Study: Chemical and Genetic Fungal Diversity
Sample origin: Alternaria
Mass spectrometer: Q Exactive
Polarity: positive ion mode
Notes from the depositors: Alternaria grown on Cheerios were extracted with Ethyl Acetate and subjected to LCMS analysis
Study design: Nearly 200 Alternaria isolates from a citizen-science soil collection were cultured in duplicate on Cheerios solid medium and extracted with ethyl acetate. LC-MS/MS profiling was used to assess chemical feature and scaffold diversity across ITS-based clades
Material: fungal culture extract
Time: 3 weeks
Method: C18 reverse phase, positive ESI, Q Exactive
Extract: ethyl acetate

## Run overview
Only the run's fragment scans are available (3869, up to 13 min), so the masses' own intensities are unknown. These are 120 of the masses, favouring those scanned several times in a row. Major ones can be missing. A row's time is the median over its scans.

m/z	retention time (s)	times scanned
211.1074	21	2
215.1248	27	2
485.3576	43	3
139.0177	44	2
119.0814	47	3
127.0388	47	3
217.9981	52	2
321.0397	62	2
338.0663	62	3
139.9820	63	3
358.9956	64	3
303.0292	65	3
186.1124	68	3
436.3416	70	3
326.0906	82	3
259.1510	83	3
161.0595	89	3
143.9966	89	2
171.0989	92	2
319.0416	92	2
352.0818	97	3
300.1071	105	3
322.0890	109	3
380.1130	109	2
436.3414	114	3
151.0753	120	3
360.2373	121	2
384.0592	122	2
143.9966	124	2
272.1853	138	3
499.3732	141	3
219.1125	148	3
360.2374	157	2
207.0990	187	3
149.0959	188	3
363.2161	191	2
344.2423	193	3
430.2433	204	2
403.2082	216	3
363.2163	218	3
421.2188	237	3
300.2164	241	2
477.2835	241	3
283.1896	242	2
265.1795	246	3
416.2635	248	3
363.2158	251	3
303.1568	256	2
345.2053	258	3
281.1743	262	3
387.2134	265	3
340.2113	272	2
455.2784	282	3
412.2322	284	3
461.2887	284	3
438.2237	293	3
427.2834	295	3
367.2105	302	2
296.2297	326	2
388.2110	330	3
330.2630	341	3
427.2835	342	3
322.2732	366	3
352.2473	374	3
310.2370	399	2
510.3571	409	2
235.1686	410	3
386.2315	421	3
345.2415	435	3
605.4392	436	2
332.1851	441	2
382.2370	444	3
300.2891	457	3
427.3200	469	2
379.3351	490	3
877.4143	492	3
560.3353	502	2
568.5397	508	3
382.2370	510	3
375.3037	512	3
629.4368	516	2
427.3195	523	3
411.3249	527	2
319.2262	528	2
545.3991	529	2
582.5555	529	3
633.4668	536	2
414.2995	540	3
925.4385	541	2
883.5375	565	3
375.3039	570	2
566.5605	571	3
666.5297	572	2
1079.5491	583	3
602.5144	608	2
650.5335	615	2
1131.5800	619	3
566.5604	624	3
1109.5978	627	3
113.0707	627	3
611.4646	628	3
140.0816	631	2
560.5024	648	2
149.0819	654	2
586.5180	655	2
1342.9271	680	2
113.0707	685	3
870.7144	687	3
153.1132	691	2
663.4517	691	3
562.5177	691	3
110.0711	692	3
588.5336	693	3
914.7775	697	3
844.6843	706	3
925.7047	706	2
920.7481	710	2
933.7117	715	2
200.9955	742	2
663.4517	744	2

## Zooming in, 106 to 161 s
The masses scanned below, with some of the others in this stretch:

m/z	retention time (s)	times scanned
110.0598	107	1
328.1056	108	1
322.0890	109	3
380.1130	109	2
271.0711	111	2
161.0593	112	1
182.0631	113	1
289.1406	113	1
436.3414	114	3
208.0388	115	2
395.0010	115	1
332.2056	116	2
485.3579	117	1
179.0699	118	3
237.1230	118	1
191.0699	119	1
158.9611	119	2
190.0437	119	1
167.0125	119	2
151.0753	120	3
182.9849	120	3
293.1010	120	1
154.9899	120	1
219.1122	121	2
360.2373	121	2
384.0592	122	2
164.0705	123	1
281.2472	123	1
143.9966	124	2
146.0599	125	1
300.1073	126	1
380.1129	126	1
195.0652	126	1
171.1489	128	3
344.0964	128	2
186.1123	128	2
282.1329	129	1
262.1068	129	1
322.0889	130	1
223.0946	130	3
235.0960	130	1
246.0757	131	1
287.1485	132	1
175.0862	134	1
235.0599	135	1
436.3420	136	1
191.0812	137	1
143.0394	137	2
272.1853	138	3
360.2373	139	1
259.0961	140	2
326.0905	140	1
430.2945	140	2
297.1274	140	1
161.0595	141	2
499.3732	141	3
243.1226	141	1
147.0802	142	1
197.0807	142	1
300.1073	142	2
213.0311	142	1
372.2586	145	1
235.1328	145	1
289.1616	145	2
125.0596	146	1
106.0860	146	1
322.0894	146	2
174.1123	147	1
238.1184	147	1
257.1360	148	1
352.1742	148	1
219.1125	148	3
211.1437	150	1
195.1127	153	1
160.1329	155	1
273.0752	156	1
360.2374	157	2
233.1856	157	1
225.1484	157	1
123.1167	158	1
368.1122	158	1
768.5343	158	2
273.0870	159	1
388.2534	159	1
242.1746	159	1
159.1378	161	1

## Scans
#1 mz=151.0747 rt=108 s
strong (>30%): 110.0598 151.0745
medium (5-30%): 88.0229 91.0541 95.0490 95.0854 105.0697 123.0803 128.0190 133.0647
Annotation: Composition C9H11O2+; not identified further. Much of the strong signal is not assigned to this ion.

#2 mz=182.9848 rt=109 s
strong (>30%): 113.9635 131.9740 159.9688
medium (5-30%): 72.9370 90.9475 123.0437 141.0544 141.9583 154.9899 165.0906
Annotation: Likely iron adduct ion: FeC5H7N2O2+. A better scan would help confirm this. Estimated probability 0.92.

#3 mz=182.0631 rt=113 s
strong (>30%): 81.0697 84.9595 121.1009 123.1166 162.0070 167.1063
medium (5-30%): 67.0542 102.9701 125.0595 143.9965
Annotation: Fragments with one fitting formula: 81.0697 C6H9+, 67.0542 C5H7+.

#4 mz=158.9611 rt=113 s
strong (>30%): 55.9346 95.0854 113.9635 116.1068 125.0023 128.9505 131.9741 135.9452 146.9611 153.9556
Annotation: Likely inorganic or metal-containing ion. Estimated probability 0.80.

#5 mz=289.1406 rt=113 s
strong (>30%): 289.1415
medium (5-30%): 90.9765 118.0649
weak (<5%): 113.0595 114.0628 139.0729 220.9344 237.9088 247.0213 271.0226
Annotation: Ion formula probably C15H22NaO4+. Another ion of the same compound would help confirm this.

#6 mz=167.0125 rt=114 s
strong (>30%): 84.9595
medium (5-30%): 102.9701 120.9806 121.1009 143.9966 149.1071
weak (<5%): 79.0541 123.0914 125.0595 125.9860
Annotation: Likely inorganic or metal-containing ion. Estimated probability 0.80.

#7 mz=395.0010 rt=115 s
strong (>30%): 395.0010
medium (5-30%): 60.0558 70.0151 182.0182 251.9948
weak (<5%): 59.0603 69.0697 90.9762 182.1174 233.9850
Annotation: Fragments with one fitting formula: 69.0697 C5H9+, 59.0603 C2H7N2+.

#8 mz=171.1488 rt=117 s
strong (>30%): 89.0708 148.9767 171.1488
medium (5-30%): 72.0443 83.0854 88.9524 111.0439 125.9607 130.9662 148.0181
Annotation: Ion formula probably C9H19N2O+.

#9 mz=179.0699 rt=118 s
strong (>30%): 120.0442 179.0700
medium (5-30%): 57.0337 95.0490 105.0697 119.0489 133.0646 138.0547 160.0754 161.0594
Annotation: Ion C10H11O3+, likely [M+H]+ of C10H10O3; structure open. Estimated probability 0.79.
Peak formulas, by exact mass: 57.0337 C3H5O+ | 95.0490 C6H7O+ | 105.0697 C8H9+ | 119.0489 C8H7O+ | 133.0646 C9H9O+ | 161.0594 C10H9O2+ | 179.0700 C10H11O3+ precursor

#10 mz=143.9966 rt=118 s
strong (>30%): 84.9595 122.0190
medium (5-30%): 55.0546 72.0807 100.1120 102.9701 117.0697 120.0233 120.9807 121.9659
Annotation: No confident match or formula.

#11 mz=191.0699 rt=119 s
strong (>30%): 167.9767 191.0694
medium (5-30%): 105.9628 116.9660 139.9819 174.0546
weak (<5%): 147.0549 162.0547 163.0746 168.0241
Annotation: Ion formula probably C11H11O3+. A better scan would help confirm this.

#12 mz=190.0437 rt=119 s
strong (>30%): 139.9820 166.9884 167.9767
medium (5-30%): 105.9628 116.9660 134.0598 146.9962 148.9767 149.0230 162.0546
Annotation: Likely calcium adduct ion: CaC5H14N2OS+. Estimated probability 0.57.

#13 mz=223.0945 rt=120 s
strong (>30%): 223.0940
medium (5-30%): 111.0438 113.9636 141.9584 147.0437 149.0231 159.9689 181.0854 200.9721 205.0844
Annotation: Ion formula probably C10H16NaO4+. A better scan would help confirm this.

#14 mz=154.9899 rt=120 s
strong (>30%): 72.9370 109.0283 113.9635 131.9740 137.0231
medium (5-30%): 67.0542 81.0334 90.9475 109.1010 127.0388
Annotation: Likely iron adduct ion: FeC4H7N2O+. Estimated probability 0.93.

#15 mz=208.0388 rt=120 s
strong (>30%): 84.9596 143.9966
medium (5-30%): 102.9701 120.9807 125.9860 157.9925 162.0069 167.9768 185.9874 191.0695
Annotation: Likely calcium adduct ion: CaC7H10N3O2+. Estimated probability 0.63.

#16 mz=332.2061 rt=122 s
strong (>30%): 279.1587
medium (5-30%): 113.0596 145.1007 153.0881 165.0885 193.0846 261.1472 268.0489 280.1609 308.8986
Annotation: Ion formula probably C16H30NO6+. Estimated probability 0.82.
Peak formulas, by exact mass: 113.0596 C6H9O2+ | 145.1007 C11H13+ | 261.1472 C16H21O3+ | 279.1587 C16H23O4+

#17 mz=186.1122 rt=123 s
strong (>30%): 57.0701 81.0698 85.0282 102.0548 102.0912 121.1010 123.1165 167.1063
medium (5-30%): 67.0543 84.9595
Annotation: Ion C9H16NO3+, likely [M+H]+ of C9H15NO3; structure open. Estimated probability 0.81.
Peak formulas, by exact mass: 57.0701 C4H9+ | 67.0543 C5H7+ | 81.0698 C6H9+ | 85.0282 C4H5O2+ | 102.0548 C4H8NO2+ | 102.0912 C5H12NO+
Chance of each structure for C9H15NO3 [M+H]+: CC(=O)CC(=O)NC(=O)CC(C)C (in silico) 7% | 2-methyl-N-(3-oxobutanoyl)butanamide, CCC(C)C(=O)NC(=O)CC(C)=O 6% | N-(3-oxobutanoyl)pentanamide, CCCCC(=O)NC(=O)CC(C)=O 4% | not listed 83%

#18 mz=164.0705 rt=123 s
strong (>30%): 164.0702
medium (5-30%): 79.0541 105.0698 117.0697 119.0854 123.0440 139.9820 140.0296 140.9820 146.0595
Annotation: Composition C9H10NO2+; not identified further.

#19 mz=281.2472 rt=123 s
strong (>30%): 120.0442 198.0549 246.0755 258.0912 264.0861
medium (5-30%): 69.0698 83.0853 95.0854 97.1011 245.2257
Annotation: Composition C18H33O2+; not identified further. A better scan would help confirm this. Much of the strong signal is not assigned to this ion.

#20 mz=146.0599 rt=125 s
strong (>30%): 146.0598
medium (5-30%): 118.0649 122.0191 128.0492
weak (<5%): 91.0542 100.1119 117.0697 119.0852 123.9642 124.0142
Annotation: Composition C9H8NO+; not identified further. Estimated probability 1.00.
Peak formulas, by exact mass: 91.0542 C7H7+ | 118.0649 C8H8N+ | 128.0492 C9H6N+ | 146.0598 C9H8NO+ precursor

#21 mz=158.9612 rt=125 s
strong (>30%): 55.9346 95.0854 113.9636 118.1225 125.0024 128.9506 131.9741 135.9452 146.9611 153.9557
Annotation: Likely inorganic or metal-containing ion. Estimated probability 0.80.

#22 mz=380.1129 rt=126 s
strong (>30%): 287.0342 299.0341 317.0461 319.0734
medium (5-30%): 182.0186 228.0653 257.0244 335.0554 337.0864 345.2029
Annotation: Precursor loses C2H7N to 335.0554.

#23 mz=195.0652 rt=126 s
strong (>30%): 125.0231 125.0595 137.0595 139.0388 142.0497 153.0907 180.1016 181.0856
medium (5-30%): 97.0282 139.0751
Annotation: Ion C10H11O4+, likely [M+H]+ of C10H10O4; structure open. Estimated probability 0.80.
Peak formulas, by exact mass: 97.0282 C5H5O2+ | 125.0231 C6H5O3+ | 125.0595 C7H9O2+ | 137.0595 C8H9O2+ | 139.0388 C7H7O3+ | 139.0751 C8H11O2+

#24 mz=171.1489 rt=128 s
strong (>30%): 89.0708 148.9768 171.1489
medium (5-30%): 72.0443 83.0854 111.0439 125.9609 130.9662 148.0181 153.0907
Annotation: [M+H]+ of C9H18N2O; best candidate, uncertain: 3-Cyclohexyl-1,1-dimethylurea, CN(C)C(=O)NC1CCCCC1.

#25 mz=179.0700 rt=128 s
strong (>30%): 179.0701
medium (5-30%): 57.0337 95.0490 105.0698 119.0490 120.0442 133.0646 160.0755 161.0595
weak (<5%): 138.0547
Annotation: Ion C10H11O3+, likely [M+H]+ of C10H10O3; structure open. Estimated probability 0.86.
Peak formulas, by exact mass: 57.0337 C3H5O+ | 95.0490 C6H7O+ | 105.0698 C8H9+ | 119.0490 C8H7O+ | 133.0646 C9H9O+ | 161.0595 C10H9O2+ | 179.0701 C10H11O3+ precursor

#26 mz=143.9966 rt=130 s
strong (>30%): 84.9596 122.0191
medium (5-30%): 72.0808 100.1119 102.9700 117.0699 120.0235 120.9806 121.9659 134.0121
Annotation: No confident match or formula.

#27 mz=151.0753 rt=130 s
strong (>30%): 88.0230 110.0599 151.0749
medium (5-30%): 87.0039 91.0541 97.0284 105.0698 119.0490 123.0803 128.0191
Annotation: Composition C9H11O2+; not identified further.

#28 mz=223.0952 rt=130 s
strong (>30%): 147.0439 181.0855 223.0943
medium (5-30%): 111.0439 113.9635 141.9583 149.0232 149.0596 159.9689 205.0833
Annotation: Precursor loses C2H2O to 181.0855. Fragments with one fitting formula: 111.0439 C6H7O2+.

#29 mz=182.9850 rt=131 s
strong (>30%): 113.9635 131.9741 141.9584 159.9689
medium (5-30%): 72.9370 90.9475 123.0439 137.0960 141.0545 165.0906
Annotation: Likely iron adduct ion: FeC5H7N2O2+. A better scan would help confirm this. Estimated probability 0.92.

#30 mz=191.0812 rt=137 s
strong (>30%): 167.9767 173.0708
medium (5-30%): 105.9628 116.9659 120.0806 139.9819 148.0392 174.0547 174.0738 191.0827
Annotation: Ion formula probably C10H11N2O2+. Estimated probability 0.61.
Peak formulas, by exact mass: 120.0806 C8H10N+ | 148.0392 C8H6NO2+ | 173.0708 C10H9N2O+ | 174.0547 C10H8NO2+ | 191.0827 C10H11N2O2+ precursor

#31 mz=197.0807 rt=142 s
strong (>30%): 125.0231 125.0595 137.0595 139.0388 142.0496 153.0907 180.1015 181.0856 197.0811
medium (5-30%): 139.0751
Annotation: Composition C10H13O4+; not identified further. Estimated probability 0.99.
Peak formulas, by exact mass: 125.0231 C6H5O3+ | 125.0595 C7H9O2+ | 137.0595 C8H9O2+ | 139.0388 C7H7O3+ | 139.0751 C8H11O2+ | 153.0907 C9H13O2+ | 197.0811 C10H13O4+ precursor

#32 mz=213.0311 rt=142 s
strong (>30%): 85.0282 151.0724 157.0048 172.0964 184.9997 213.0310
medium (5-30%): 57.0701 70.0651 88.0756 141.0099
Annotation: Precursor loses C2H4 to 184.9997. Fragments with one fitting formula: 85.0282 C4H5O2+, 70.0651 C4H8N+. Candidate ion formulas, none certain: C9H10O4P+, score 0.50; C10H10ClO3+, score 0.46.

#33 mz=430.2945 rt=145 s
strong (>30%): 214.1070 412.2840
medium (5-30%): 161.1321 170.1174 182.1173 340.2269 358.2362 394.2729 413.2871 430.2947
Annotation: [M+H]+ of C26H39NO4; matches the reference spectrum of CCC(C)c1c(O)c(C(=O)C2C3C(C)CC(C)CC3C=CC2C2(C)OC2C)c(O)n1C.
Peak formulas, by exact mass: 161.1321 C12H17+ | 170.1174 C9H16NO2+ (*c1c(O)c(C(C)CC)n(C)c1O) | 182.1173 C10H16NO2+ | 214.1070 C10H16NO4+ | 340.2269 C22H30NO2+ | 358.2362 C22H32NO3+ (*C1C=CC2CC(C)CC(C)C2C1C(=O)c1c(O)c(C(C)CC)n(C)c1O) | 394.2729 C26H36NO2+ | 412.2840 C26H38NO3+ | 430.2947 C26H40NO4+ precursor

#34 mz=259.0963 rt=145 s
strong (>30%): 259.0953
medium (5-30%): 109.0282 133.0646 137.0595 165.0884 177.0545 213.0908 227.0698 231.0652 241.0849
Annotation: Composition C15H15O4+; not identified further. Estimated probability 0.99.
Peak formulas, by exact mass: 109.0282 C6H5O2+ | 133.0646 C9H9O+ | 137.0595 C8H9O2+ | 177.0545 C10H9O3+ | 213.0908 C14H13O2+ | 227.0698 C14H11O3+ | 231.0652 C13H11O4+ | 241.0849 C15H13O3+ | 259.0953 C15H15O4+ precursor

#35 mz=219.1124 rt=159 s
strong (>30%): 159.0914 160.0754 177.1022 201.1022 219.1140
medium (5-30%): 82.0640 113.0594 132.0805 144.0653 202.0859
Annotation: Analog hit: C5:0 Serotonin | CCCCC(=O)NCCc1c[nH]c2ccc(O)cc12 | [M+H]+ | delta -42.0470 | -C3H6. Likely C12H14N2O2, observed as [M+H]+. The scaffold is a hypothesis.
Peak formulas, by exact mass: 132.0805 C9H10N+ | 159.0914 C10H11N2+ | 160.0754 C10H10NO+ | 177.1022 C10H13N2O+ | 201.1022 C12H13N2O+ | 202.0859 C12H12NO2+ | 219.1140 C12H15N2O2+ precursor

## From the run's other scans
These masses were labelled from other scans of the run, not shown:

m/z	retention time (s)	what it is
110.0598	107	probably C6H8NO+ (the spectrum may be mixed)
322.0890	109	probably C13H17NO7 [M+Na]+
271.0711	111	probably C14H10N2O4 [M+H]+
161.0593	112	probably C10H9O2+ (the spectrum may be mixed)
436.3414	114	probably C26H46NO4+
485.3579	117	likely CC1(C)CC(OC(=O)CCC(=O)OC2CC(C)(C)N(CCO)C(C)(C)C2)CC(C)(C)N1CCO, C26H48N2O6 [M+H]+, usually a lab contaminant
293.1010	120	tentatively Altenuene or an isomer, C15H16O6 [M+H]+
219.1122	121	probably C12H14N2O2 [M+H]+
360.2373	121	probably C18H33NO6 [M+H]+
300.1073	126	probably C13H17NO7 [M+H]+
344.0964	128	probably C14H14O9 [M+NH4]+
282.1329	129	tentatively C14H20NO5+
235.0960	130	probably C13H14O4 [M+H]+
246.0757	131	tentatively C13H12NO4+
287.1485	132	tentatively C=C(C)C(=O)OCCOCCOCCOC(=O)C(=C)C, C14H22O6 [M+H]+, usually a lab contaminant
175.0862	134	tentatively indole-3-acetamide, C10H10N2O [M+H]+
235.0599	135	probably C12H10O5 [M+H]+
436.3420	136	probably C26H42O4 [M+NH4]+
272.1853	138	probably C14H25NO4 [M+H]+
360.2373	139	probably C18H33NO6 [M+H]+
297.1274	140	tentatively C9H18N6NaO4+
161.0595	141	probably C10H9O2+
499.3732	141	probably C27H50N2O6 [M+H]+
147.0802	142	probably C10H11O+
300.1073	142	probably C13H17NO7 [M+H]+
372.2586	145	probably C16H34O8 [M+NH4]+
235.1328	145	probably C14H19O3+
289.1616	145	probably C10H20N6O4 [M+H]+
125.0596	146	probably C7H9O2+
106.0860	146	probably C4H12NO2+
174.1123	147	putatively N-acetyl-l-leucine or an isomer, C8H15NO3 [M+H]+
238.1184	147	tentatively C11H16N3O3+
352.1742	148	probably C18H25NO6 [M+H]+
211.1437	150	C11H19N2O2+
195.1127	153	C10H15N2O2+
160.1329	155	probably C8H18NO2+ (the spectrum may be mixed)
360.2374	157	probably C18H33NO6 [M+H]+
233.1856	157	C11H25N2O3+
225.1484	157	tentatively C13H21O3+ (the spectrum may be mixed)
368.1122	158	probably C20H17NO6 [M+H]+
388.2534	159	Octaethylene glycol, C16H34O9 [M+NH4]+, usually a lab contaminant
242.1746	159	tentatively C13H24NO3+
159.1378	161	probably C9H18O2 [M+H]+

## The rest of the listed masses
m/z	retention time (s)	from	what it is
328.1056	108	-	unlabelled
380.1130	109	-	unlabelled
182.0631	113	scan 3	unlabelled
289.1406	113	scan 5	tentatively C15H22NaO4+
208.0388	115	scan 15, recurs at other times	probably a calcium adduct ion (perhaps background, or a peak's tail)
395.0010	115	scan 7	unlabelled
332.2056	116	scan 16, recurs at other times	tentatively C16H30NO6+ (perhaps background, or a peak's tail)
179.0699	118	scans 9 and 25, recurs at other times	probably C10H10O3 [M+H]+ (perhaps background, or a peak's tail)
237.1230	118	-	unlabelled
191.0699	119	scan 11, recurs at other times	tentatively C11H11O3+ (perhaps background, or a peak's tail)
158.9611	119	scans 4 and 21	probably an inorganic or metal-containing ion
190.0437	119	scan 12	probably a calcium adduct ion
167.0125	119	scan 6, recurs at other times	probably an inorganic or metal-containing ion (perhaps background, or a peak's tail)
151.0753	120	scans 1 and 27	probably C9H11O2+ (the spectrum may be mixed)
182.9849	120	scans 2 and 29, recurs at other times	probably an iron adduct ion (perhaps background, or a peak's tail)
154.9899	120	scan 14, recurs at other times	probably an iron adduct ion (perhaps background, or a peak's tail)
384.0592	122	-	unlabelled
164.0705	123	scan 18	probably C9H10NO2+
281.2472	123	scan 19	probably C18H33O2+ (the spectrum may be mixed)
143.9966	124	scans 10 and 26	unlabelled
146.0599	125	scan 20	C9H8NO+
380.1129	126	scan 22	unlabelled
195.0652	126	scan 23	probably C10H10O4 [M+H]+
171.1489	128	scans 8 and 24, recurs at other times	tentatively 3-Cyclohexyl-1,1-dimethylurea, C9H18N2O [M+H]+ (perhaps background, or a peak's tail)
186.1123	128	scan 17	probably C9H15NO3 [M+H]+
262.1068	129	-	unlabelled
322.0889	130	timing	probably [M+Na]+ of the molecule that gives 300.1073 (C13H17NO7)
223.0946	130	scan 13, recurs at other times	tentatively C10H16NaO4+ (perhaps background, or a peak's tail)
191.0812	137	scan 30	tentatively C10H11N2O2+
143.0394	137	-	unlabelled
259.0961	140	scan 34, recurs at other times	C15H15O4+ (perhaps background, or a peak's tail)
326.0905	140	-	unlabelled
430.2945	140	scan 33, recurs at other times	putatively CCC(C)c1c(O)c(C(=O)C2C3C(C)CC(C)CC3C=CC2C2(C)OC2C)c(O)n1C, C26H39NO4 [M+H]+ (perhaps background, or a peak's tail)
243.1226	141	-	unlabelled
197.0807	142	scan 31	C10H13O4+
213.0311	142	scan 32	unlabelled
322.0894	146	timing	probably [M+Na]+ of the molecule that gives 300.1073 (C13H17NO7)
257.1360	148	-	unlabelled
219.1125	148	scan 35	probably C12H14N2O2 [M+H]+
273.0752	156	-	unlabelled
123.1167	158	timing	probably [M+H-2H2O]+ of the molecule that gives 159.1378 (C9H18O2)
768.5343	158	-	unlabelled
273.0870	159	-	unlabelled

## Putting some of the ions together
- At 126 s, 2 masses probably come from one molecule, C13H17NO7: 300.1073 [M+H]+ and 322.0889 [M+Na]+.
- At 142 s, 2 masses probably come from one molecule, C13H17NO7: 300.1073 [M+H]+ and 322.0894 [M+Na]+.
- At 161 s, 2 masses probably come from one molecule, C9H18O2: 159.1378 [M+H]+ and 123.1167 [M+H-2H2O]+.